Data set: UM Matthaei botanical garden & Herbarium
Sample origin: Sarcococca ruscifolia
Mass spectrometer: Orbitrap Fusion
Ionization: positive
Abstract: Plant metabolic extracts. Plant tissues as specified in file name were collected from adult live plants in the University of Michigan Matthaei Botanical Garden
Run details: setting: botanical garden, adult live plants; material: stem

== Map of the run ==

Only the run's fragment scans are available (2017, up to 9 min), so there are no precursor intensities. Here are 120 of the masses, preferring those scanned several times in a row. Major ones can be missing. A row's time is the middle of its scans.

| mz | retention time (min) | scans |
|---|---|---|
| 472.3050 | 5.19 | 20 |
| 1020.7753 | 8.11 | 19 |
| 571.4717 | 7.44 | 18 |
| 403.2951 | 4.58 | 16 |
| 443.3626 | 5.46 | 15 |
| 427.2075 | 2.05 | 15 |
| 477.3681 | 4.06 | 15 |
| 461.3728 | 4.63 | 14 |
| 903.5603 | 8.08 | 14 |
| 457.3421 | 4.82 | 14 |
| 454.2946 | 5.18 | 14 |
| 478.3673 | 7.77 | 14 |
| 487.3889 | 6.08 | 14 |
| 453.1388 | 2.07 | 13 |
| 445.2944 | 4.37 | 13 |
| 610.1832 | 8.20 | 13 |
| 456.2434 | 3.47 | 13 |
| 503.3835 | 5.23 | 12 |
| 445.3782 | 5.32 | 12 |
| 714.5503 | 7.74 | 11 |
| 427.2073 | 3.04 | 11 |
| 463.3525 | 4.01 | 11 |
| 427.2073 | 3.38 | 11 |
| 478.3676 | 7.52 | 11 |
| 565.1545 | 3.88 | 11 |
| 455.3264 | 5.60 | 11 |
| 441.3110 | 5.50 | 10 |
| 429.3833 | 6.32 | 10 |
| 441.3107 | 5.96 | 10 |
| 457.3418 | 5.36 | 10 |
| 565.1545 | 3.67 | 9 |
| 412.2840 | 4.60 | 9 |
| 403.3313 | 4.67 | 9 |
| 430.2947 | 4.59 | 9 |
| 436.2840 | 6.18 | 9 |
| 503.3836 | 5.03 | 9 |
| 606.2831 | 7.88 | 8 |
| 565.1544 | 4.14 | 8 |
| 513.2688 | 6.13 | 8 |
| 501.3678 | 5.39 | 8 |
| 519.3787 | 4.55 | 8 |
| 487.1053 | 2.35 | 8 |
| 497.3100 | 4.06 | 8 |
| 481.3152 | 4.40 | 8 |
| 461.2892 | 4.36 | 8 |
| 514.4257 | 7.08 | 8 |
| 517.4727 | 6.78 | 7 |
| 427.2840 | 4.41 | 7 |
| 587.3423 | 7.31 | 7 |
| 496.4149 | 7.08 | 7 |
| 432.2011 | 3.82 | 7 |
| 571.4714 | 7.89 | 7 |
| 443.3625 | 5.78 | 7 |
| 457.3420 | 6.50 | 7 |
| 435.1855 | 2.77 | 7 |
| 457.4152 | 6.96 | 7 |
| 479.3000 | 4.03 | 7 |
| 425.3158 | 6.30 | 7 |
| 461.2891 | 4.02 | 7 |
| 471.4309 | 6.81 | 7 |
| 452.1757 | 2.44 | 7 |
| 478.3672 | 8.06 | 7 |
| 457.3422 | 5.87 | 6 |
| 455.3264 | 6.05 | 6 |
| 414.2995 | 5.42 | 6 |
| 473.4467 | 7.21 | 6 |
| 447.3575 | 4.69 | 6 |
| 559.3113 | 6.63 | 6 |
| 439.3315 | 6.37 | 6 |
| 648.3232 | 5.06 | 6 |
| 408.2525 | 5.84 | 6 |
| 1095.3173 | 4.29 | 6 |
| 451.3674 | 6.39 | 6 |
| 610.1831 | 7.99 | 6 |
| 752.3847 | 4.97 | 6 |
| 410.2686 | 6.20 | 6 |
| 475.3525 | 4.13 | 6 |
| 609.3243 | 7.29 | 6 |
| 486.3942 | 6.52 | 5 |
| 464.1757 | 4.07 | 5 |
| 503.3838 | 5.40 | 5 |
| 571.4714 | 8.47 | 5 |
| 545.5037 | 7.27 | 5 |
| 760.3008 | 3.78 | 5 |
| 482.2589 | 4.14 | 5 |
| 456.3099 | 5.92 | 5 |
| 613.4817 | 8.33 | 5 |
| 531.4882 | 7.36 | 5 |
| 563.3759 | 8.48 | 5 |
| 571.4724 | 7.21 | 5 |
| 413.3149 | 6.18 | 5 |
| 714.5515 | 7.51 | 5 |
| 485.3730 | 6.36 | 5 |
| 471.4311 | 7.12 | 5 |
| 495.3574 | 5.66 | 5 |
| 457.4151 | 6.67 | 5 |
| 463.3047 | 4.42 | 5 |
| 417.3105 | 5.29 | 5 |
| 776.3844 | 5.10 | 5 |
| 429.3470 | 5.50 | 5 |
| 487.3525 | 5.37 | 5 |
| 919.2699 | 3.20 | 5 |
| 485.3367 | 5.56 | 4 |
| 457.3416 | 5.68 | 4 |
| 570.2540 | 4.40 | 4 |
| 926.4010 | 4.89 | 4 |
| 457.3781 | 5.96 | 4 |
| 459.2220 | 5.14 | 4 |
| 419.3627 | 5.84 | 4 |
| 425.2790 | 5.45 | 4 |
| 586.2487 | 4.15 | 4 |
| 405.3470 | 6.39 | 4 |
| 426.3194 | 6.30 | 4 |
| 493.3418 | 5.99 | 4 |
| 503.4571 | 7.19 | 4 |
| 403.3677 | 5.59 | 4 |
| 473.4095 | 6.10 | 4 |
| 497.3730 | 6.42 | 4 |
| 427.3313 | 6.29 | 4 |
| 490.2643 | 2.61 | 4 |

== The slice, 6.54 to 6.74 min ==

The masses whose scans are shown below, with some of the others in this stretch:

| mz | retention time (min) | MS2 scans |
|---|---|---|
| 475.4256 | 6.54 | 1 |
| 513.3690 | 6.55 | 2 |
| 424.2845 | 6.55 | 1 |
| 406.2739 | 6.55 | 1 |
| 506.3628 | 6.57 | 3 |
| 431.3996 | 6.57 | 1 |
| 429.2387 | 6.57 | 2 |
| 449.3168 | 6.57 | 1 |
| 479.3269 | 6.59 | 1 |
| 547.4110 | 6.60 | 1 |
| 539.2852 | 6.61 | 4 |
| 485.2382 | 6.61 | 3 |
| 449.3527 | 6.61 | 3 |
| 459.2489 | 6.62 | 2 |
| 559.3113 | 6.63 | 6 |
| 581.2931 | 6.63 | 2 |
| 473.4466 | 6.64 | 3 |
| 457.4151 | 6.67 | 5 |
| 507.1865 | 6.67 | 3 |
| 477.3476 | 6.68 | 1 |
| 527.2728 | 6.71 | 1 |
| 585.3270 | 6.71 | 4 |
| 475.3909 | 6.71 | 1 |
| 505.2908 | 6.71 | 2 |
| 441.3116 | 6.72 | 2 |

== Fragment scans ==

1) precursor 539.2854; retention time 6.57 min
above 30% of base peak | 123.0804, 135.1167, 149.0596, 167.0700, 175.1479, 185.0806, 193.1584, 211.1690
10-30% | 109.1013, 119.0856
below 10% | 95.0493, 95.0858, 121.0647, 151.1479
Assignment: Tentative formulas, best first: C28H43O10+ 0.34. Small ions: 151.1479 C11H19+, 135.1167 C10H15+, 123.0804 C8H11O+, 121.0647 C8H9O+, 119.0856 C9H11+, 109.1013 C8H13+, 95.0858 C7H11+, 95.0493 C6H7O+.

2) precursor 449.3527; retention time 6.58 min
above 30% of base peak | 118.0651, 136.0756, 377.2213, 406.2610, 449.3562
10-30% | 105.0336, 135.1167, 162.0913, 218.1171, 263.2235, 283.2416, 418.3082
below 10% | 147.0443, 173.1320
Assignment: Small ions: 173.1320 C13H17+, 136.0756 C8H10NO+, 135.1167 C10H15+, 118.0651 C8H8N+.

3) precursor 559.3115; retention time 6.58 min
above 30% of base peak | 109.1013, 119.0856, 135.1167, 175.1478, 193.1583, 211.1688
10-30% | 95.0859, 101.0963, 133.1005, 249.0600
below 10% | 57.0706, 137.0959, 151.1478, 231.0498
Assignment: Best ion formula, uncertain: C28H47O11+. This ion alone may not settle the call. (p = 0.66).
Fragment ions:
m/z 57.0706 C4H9+
m/z 95.0859 C7H11+
m/z 101.0963 C6H13O+
m/z 109.1013 C8H13+
m/z 119.0856 C9H11+
m/z 133.1005 C10H13+
m/z 135.1167 C10H15+
m/z 137.0959 C9H13O+
m/z 151.1478 C11H19+
m/z 175.1478 C13H19+
m/z 193.1583 C13H21O+
m/z 211.1688 C13H23O2+
m/z 231.0498 C9H11O7+
m/z 249.0600 C9H13O8+

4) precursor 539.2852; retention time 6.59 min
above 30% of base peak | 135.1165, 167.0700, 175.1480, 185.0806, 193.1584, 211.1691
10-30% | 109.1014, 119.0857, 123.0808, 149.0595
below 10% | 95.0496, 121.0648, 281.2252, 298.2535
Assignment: Tentative formulas, best first: C28H43O10+ 0.49; C29H39N4O6+ 0.10. Small ions: 135.1165 C10H15+, 123.0808 C8H11O+, 121.0648 C8H9O+, 119.0857 C9H11+, 109.1014 C8H13+.

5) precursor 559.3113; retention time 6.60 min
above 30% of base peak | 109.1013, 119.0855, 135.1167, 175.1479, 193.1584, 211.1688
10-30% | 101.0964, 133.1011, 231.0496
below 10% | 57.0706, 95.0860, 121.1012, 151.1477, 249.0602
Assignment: Best ion formula, uncertain: C28H47O11+. This ion alone may not settle the call. (p = 0.77).
Fragment ions:
m/z 57.0706 C4H9+
m/z 95.0860 C7H11+
m/z 101.0964 C6H13O+
m/z 109.1013 C8H13+
m/z 119.0855 C9H11+
m/z 121.1012 C9H13+
m/z 133.1011 C10H13+
m/z 135.1167 C10H15+
m/z 151.1477 C11H19+
m/z 175.1479 C13H19+
m/z 193.1584 C13H21O+
m/z 211.1688 C13H23O2+
m/z 231.0496 C9H11O7+
m/z 249.0602 C9H13O8+

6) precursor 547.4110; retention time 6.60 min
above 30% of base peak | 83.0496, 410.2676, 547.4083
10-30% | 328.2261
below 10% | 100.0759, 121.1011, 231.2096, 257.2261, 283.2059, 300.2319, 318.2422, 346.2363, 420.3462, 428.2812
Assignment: Small ions: 100.0759 C5H10NO+, 83.0496 C5H7O+.

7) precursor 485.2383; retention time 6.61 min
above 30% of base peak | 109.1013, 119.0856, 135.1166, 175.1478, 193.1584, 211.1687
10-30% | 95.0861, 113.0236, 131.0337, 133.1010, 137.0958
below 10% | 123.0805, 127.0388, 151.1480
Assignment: Best ion formula, uncertain: C24H37O10+. (p = 0.50).
Fragment ions:
m/z 95.0861 C7H11+
m/z 109.1013 C8H13+
m/z 113.0236 C5H5O3+
m/z 119.0856 C9H11+
m/z 123.0805 C8H11O+
m/z 127.0388 C6H7O3+
m/z 131.0337 C5H7O4+
m/z 133.1010 C10H13+
m/z 135.1166 C10H15+
m/z 137.0958 C9H13O+
m/z 151.1480 C11H19+
m/z 175.1478 C13H19+
m/z 193.1584 C13H21O+
m/z 211.1687 C13H23O2+

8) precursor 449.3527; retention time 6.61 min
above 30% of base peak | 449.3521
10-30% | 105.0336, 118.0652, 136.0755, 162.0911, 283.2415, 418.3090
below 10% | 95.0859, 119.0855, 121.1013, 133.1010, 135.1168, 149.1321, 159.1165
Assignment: Tentative formulas, best first: C30H45N2O+ 0.37. Small ions: 159.1165 C12H15+, 149.1321 C11H17+, 136.0755 C8H10NO+, 135.1168 C10H15+, 133.1010 C10H13+, 121.1013 C9H13+, 119.0855 C9H11+, 118.0652 C8H8N+, 95.0859 C7H11+.

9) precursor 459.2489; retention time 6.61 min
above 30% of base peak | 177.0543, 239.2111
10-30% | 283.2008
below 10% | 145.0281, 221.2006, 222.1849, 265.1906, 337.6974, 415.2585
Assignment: C25H35N2O6+; most likely C25H34N2O6 as [M+H]+. No structure assigned. (p = 0.78).
Fragment ions:
m/z 145.0281 C9H5O2+
m/z 177.0543 C10H9O3+
m/z 222.1849 C14H24NO+
m/z 239.2111 C14H27N2O+
m/z 265.1906 C15H25N2O2+
m/z 283.2008 C15H27N2O3+

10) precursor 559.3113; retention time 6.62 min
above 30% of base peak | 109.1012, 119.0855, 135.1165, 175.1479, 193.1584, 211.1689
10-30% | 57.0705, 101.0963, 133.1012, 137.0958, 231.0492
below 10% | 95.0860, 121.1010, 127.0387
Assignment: C28H47O11+; most likely C28H46O11 as [M+H]+. No structure assigned. This ion alone may not settle the call. (p = 0.71).
Fragment ions:
m/z 57.0705 C4H9+
m/z 95.0860 C7H11+
m/z 101.0963 C6H13O+
m/z 109.1012 C8H13+
m/z 119.0855 C9H11+
m/z 121.1010 C9H13+
m/z 127.0387 C6H7O3+
m/z 133.1012 C10H13+
m/z 135.1165 C10H15+
m/z 137.0958 C9H13O+
m/z 175.1479 C13H19+
m/z 193.1584 C13H21O+
m/z 211.1689 C13H23O2+
m/z 231.0492 C9H11O7+

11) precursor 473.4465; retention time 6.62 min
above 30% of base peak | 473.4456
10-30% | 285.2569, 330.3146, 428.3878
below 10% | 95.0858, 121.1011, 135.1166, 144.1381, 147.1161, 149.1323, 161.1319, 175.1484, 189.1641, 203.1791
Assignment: Best ion formula, uncertain: C31H57N2O+. (p = 0.51).
Fragment ions:
m/z 95.0858 C7H11+
m/z 121.1011 C9H13+
m/z 135.1166 C10H15+
m/z 144.1381 C8H18NO+
m/z 147.1161 C11H15+
m/z 149.1323 C11H17+
m/z 161.1319 C12H17+
m/z 175.1484 C13H19+
m/z 189.1641 C14H21+
m/z 203.1791 C15H23+
m/z 285.2569 C21H33+
m/z 330.3146 C23H40N+
m/z 428.3878 C29H50NO+
m/z 473.4456 precursor

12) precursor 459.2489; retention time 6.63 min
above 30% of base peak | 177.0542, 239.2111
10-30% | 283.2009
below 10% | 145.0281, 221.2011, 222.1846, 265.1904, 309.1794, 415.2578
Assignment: C25H35N2O6+; most likely C25H34N2O6 as [M+H]+. No structure assigned. (p = 0.78).
Fragment ions:
m/z 145.0281 C9H5O2+
m/z 177.0542 C10H9O3+
m/z 222.1846 C14H24NO+
m/z 239.2111 C14H27N2O+
m/z 265.1904 C15H25N2O2+
m/z 283.2009 C15H27N2O3+

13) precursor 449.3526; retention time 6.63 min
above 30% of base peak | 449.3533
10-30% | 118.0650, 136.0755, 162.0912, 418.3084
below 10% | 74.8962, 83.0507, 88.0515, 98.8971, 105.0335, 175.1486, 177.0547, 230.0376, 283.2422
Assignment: Tentative formulas, best first: C30H45N2O+ 0.65. If right, neutral C30H44N2O, [M+H]+. Assuming C30H45N2O+: fragments: 283.2422 C21H31+, 175.1486 C13H19+, 162.0912 C10H12NO+, 136.0755 C8H10NO+, 118.0650 C8H8N+, 105.0335 C7H5O+.

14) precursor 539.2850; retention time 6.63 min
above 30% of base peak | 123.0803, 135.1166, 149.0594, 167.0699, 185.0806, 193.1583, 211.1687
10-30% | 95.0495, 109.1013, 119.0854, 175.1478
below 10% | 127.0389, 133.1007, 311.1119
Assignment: Tentative formulas, best first: C28H43O10+ 0.57. Assuming C28H43O10+: fragments: 311.1119 C15H19O7+, 211.1687 C13H23O2+, 193.1583 C13H21O+, 185.0806 C9H13O4+, 175.1478 C13H19+, 167.0699 C9H11O3+, 149.0594 C9H9O2+, 135.1166 C10H15+, 133.1007 C10H13+, 127.0389 C6H7O3+, 123.0803 C8H11O+, 119.0854 C9H11+, 109.1013 C8H13+, 95.0495 C6H7O+.

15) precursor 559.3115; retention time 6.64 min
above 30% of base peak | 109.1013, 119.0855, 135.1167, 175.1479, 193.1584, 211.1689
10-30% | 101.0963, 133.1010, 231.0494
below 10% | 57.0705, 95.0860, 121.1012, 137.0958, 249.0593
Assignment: Best ion formula, uncertain: C28H47O11+. This ion alone may not settle the call. (p = 0.61).
Fragment ions:
m/z 57.0705 C4H9+
m/z 95.0860 C7H11+
m/z 101.0963 C6H13O+
m/z 109.1013 C8H13+
m/z 119.0855 C9H11+
m/z 121.1012 C9H13+
m/z 133.1010 C10H13+
m/z 135.1167 C10H15+
m/z 137.0958 C9H13O+
m/z 175.1479 C13H19+
m/z 193.1584 C13H21O+
m/z 211.1689 C13H23O2+
m/z 231.0494 C9H11O7+

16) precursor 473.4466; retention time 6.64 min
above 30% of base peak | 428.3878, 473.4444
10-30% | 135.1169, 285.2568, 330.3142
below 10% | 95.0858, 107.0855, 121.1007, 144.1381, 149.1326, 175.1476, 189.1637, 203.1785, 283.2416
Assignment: Best ion formula, uncertain: C31H57N2O+. (p = 0.51).
Fragment ions:
m/z 95.0858 C7H11+
m/z 107.0855 C8H11+
m/z 121.1007 C9H13+
m/z 135.1169 C10H15+
m/z 144.1381 C8H18NO+
m/z 149.1326 C11H17+
m/z 175.1476 C13H19+
m/z 189.1637 C14H21+
m/z 203.1785 C15H23+
m/z 285.2568 C21H33+
m/z 428.3878 C29H50NO+
m/z 473.4444 precursor

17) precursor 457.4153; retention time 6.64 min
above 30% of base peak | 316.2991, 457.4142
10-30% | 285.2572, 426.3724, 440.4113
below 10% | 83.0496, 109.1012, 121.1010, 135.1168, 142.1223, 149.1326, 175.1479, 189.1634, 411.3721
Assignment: C30H53N2O+; most likely C30H52N2O as [M+H]+. No structure assigned. (p = 0.96).
Fragment ions:
m/z 83.0496 C5H7O+
m/z 109.1012 C8H13+
m/z 121.1010 C9H13+
m/z 135.1168 C10H15+
m/z 142.1223 C8H16NO+
m/z 149.1326 C11H17+
m/z 175.1479 C13H19+
m/z 189.1634 C14H21+
m/z 285.2572 C21H33+
m/z 316.2991 C22H38N+
m/z 411.3721 C28H47N2+
m/z 426.3724 C29H48NO+
m/z 440.4113 C30H52N2+•
m/z 457.4142 precursor

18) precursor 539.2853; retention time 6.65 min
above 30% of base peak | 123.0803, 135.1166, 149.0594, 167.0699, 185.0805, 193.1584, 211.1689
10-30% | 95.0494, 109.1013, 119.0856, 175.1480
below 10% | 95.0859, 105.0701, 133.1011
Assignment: Tentative formulas, best first: C28H43O10+ 0.35. Small ions: 135.1166 C10H15+, 133.1011 C10H13+, 123.0803 C8H11O+, 119.0856 C9H11+, 109.1013 C8H13+, 105.0701 C8H9+, 95.0859 C7H11+, 95.0494 C6H7O+.

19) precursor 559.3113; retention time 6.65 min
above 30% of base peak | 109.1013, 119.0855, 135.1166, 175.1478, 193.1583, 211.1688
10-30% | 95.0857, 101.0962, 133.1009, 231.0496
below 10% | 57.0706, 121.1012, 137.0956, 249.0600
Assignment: Best ion formula, uncertain: C28H47O11+. This ion alone may not settle the call. (p = 0.66).
Fragment ions:
m/z 57.0706 C4H9+
m/z 95.0857 C7H11+
m/z 101.0962 C6H13O+
m/z 109.1013 C8H13+
m/z 119.0855 C9H11+
m/z 121.1012 C9H13+
m/z 133.1009 C10H13+
m/z 135.1166 C10H15+
m/z 137.0956 C9H13O+
m/z 175.1478 C13H19+
m/z 193.1583 C13H21O+
m/z 211.1688 C13H23O2+
m/z 231.0496 C9H11O7+
m/z 249.0600 C9H13O8+

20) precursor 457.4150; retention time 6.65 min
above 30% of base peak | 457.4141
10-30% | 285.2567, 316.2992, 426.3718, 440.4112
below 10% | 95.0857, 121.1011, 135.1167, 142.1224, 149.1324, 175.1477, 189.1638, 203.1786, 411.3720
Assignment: C30H53N2O+; most likely C30H52N2O as [M+H]+. No structure assigned. (p = 0.97).
Fragment ions:
m/z 95.0857 C7H11+
m/z 121.1011 C9H13+
m/z 135.1167 C10H15+
m/z 142.1224 C8H16NO+
m/z 149.1324 C11H17+
m/z 175.1477 C13H19+
m/z 189.1638 C14H21+
m/z 203.1786 C15H23+
m/z 285.2567 C21H33+
m/z 316.2992 C22H38N+
m/z 411.3720 C28H47N2+
m/z 426.3718 C29H48NO+
m/z 440.4112 C30H52N2+•
m/z 457.4141 precursor

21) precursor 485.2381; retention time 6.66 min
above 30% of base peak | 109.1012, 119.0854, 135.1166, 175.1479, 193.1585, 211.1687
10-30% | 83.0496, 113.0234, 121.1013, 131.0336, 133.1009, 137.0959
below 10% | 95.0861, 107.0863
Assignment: Best ion formula, uncertain: C24H37O10+. (p = 0.50).
Fragment ions:
m/z 83.0496 C5H7O+
m/z 95.0861 C7H11+
m/z 107.0863 C8H11+
m/z 109.1012 C8H13+
m/z 113.0234 C5H5O3+
m/z 119.0854 C9H11+
m/z 121.1013 C9H13+
m/z 131.0336 C5H7O4+
m/z 133.1009 C10H13+
m/z 135.1166 C10H15+
m/z 137.0959 C9H13O+
m/z 175.1479 C13H19+
m/z 193.1585 C13H21O+
m/z 211.1687 C13H23O2+

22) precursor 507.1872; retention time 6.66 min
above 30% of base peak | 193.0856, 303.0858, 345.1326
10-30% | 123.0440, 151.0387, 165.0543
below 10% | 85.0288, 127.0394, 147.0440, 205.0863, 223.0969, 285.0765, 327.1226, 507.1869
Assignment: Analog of Catechin 3-O-glucose (OCC1OC(OC2Cc3c(O)cc(O)cc3OC2c2ccc(O)c(O)c2)C(O)C(O)C1O); mass difference +54.0470, +C4H6. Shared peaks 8, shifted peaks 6. Likely C25H30O11, observed as [M+H]+. Treat the relationship as a lead only.
Fragment ions:
m/z 85.0288 C4H5O2+
m/z 123.0440 C7H7O2+
m/z 127.0394 C6H7O3+
m/z 147.0440 C9H7O2+
m/z 151.0387 C8H7O3+
m/z 165.0543 C9H9O3+
m/z 193.0856 C11H13O3+
m/z 205.0863 C12H13O3+
m/z 223.0969 C12H15O4+
m/z 327.1226 C19H19O5+
m/z 345.1326 C19H21O6+
m/z 507.1869 precursor

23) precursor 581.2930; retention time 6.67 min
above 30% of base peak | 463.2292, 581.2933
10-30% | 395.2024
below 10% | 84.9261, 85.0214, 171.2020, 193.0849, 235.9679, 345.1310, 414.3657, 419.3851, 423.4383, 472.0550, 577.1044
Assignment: Elutes with scan 10, and the two masses fit one molecule, C28H46O11, as [M+H]+ there and [M+Na]+ here. So this ion is probably C28H46NaO11+.
Fragment ions:
m/z 193.0849 C11H13O3+
m/z 345.1310 C17H22NaO6+
m/z 463.2292 C23H36NaO8+
m/z 581.2933 precursor

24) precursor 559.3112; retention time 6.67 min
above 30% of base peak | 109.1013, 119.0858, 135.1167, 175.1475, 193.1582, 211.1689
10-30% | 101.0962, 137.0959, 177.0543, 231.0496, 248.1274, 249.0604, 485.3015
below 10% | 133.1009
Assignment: C28H47O11+; most likely C28H46O11 as [M+H]+. No structure assigned. This ion alone may not settle the call. (p = 0.72).
Fragment ions:
m/z 101.0962 C6H13O+
m/z 109.1013 C8H13+
m/z 119.0858 C9H11+
m/z 133.1009 C10H13+
m/z 135.1167 C10H15+
m/z 137.0959 C9H13O+
m/z 175.1475 C13H19+
m/z 177.0543 C10H9O3+
m/z 193.1582 C13H21O+
m/z 211.1689 C13H23O2+
m/z 231.0496 C9H11O7+
m/z 249.0604 C9H13O8+

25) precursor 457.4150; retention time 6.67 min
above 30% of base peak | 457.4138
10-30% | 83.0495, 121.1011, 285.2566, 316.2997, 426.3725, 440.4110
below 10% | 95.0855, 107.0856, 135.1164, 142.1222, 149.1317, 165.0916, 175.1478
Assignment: C30H53N2O+; most likely C30H52N2O as [M+H]+. No structure assigned. (p = 0.94).
Fragment ions:
m/z 83.0495 C5H7O+
m/z 95.0855 C7H11+
m/z 107.0856 C8H11+
m/z 121.1011 C9H13+
m/z 135.1164 C10H15+
m/z 142.1222 C8H16NO+
m/z 149.1317 C11H17+
m/z 175.1478 C13H19+
m/z 285.2566 C21H33+
m/z 316.2997 C22H38N+
m/z 426.3725 C29H48NO+
m/z 440.4110 C30H52N2+•
m/z 457.4138 precursor

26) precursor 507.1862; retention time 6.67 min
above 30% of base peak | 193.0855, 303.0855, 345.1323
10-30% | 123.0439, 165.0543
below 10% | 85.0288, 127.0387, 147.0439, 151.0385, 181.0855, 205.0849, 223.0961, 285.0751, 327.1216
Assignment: Level 3: related to the [M+H]+ ion of Catechin 3-O-glucose, OCC1OC(OC2Cc3c(O)cc(O)cc3OC2c2ccc(O)c(O)c2)C(O)C(O)C1O, with +C4H6 (+54.0470 Da). 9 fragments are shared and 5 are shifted. Formula C25H30O11, [M+H]+. Treat the relationship as a lead only.
Fragment ions:
m/z 85.0288 C4H5O2+
m/z 123.0439 C7H7O2+
m/z 127.0387 C6H7O3+
m/z 147.0439 C9H7O2+
m/z 151.0385 C8H7O3+
m/z 165.0543 C9H9O3+
m/z 181.0855 C10H13O3+
m/z 193.0855 C11H13O3+
m/z 205.0849 C12H13O3+
m/z 223.0961 C12H15O4+
m/z 327.1216 C19H19O5+
m/z 345.1323 C19H21O6+

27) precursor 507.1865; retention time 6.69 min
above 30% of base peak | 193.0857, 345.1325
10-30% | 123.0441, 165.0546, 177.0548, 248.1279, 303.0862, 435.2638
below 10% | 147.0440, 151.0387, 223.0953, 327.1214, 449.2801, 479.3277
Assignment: Composition C25H31O11+; not identified further. (p = 0.99). Class: Flavonoids.
Fragment ions:
m/z 123.0441 C7H7O2+
m/z 147.0440 C9H7O2+
m/z 151.0387 C8H7O3+
m/z 165.0546 C9H9O3+
m/z 177.0548 C10H9O3+
m/z 193.0857 C11H13O3+
m/z 303.0862 C16H15O6+
m/z 345.1325 C19H21O6+

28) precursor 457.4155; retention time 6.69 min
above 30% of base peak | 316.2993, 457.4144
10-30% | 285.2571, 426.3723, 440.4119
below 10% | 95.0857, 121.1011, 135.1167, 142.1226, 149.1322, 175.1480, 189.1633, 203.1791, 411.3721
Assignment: C30H53N2O+; most likely C30H52N2O as [M+H]+. No structure assigned. (p = 0.96).
Fragment ions:
m/z 95.0857 C7H11+
m/z 121.1011 C9H13+
m/z 135.1167 C10H15+
m/z 142.1226 C8H16NO+
m/z 149.1322 C11H17+
m/z 175.1480 C13H19+
m/z 189.1633 C14H21+
m/z 203.1791 C15H23+
m/z 285.2571 C21H33+
m/z 316.2993 C22H38N+
m/z 411.3721 C28H47N2+
m/z 426.3723 C29H48NO+
m/z 440.4119 C30H52N2+•
m/z 457.4144 precursor

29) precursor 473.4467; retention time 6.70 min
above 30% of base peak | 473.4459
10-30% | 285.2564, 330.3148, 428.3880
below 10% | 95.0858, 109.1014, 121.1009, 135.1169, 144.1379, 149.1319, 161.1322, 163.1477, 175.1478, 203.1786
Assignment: Best ion formula, uncertain: C31H57N2O+. (p = 0.51).
Fragment ions:
m/z 95.0858 C7H11+
m/z 109.1014 C8H13+
m/z 121.1009 C9H13+
m/z 135.1169 C10H15+
m/z 144.1379 C8H18NO+
m/z 149.1319 C11H17+
m/z 161.1322 C12H17+
m/z 163.1477 C12H19+
m/z 175.1478 C13H19+
m/z 203.1786 C15H23+
m/z 330.3148 C23H40N+
m/z 428.3880 C29H50NO+
m/z 473.4459 precursor

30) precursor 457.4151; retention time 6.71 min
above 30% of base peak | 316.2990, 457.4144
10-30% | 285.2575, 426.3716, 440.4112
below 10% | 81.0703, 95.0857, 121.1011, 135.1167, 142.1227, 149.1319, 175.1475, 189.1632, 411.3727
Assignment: C30H53N2O+; most likely C30H52N2O as [M+H]+. No structure assigned. (p = 0.97).
Fragment ions:
m/z 81.0703 C6H9+
m/z 95.0857 C7H11+
m/z 121.1011 C9H13+
m/z 135.1167 C10H15+
m/z 142.1227 C8H16NO+
m/z 149.1319 C11H17+
m/z 175.1475 C13H19+
m/z 189.1632 C14H21+
m/z 285.2575 C21H33+
m/z 316.2990 C22H38N+
m/z 411.3727 C28H47N2+
m/z 426.3716 C29H48NO+
m/z 440.4112 C30H52N2+•
m/z 457.4144 precursor

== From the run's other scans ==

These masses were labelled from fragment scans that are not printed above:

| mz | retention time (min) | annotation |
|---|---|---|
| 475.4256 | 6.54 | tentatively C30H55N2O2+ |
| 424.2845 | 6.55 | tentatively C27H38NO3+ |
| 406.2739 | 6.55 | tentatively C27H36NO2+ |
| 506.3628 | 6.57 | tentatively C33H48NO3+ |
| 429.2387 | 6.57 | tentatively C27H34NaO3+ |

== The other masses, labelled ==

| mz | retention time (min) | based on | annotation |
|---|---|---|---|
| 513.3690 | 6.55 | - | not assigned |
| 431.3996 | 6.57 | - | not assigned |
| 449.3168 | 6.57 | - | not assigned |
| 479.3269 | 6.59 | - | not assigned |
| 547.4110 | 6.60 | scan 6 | not assigned |
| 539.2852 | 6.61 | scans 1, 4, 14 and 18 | not assigned |
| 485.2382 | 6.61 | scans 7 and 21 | tentatively C24H37O10+ |
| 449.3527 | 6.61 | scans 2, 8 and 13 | not assigned |
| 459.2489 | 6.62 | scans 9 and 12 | probably C25H34N2O6 [M+H]+ |
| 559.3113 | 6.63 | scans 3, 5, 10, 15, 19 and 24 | probably C28H46O11 [M+H]+ |
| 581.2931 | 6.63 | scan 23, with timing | probably [M+Na]+ of the molecule that gives 559.3113 (C28H46O11) |
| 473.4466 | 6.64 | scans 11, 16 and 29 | tentatively C31H57N2O+ |
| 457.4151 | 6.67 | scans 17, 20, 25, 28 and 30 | probably C30H52N2O [M+H]+ |
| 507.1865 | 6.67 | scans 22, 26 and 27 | probably C25H30O11 [M+H]+ |
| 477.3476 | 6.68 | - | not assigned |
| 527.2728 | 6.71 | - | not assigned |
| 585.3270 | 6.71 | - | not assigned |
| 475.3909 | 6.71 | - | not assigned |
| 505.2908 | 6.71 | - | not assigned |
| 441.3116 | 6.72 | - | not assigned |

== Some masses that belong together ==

- At 6.63 min, 2 masses probably come from one molecule, C28H46O11: 559.3113 [M+H]+ and 581.2931 [M+Na]+.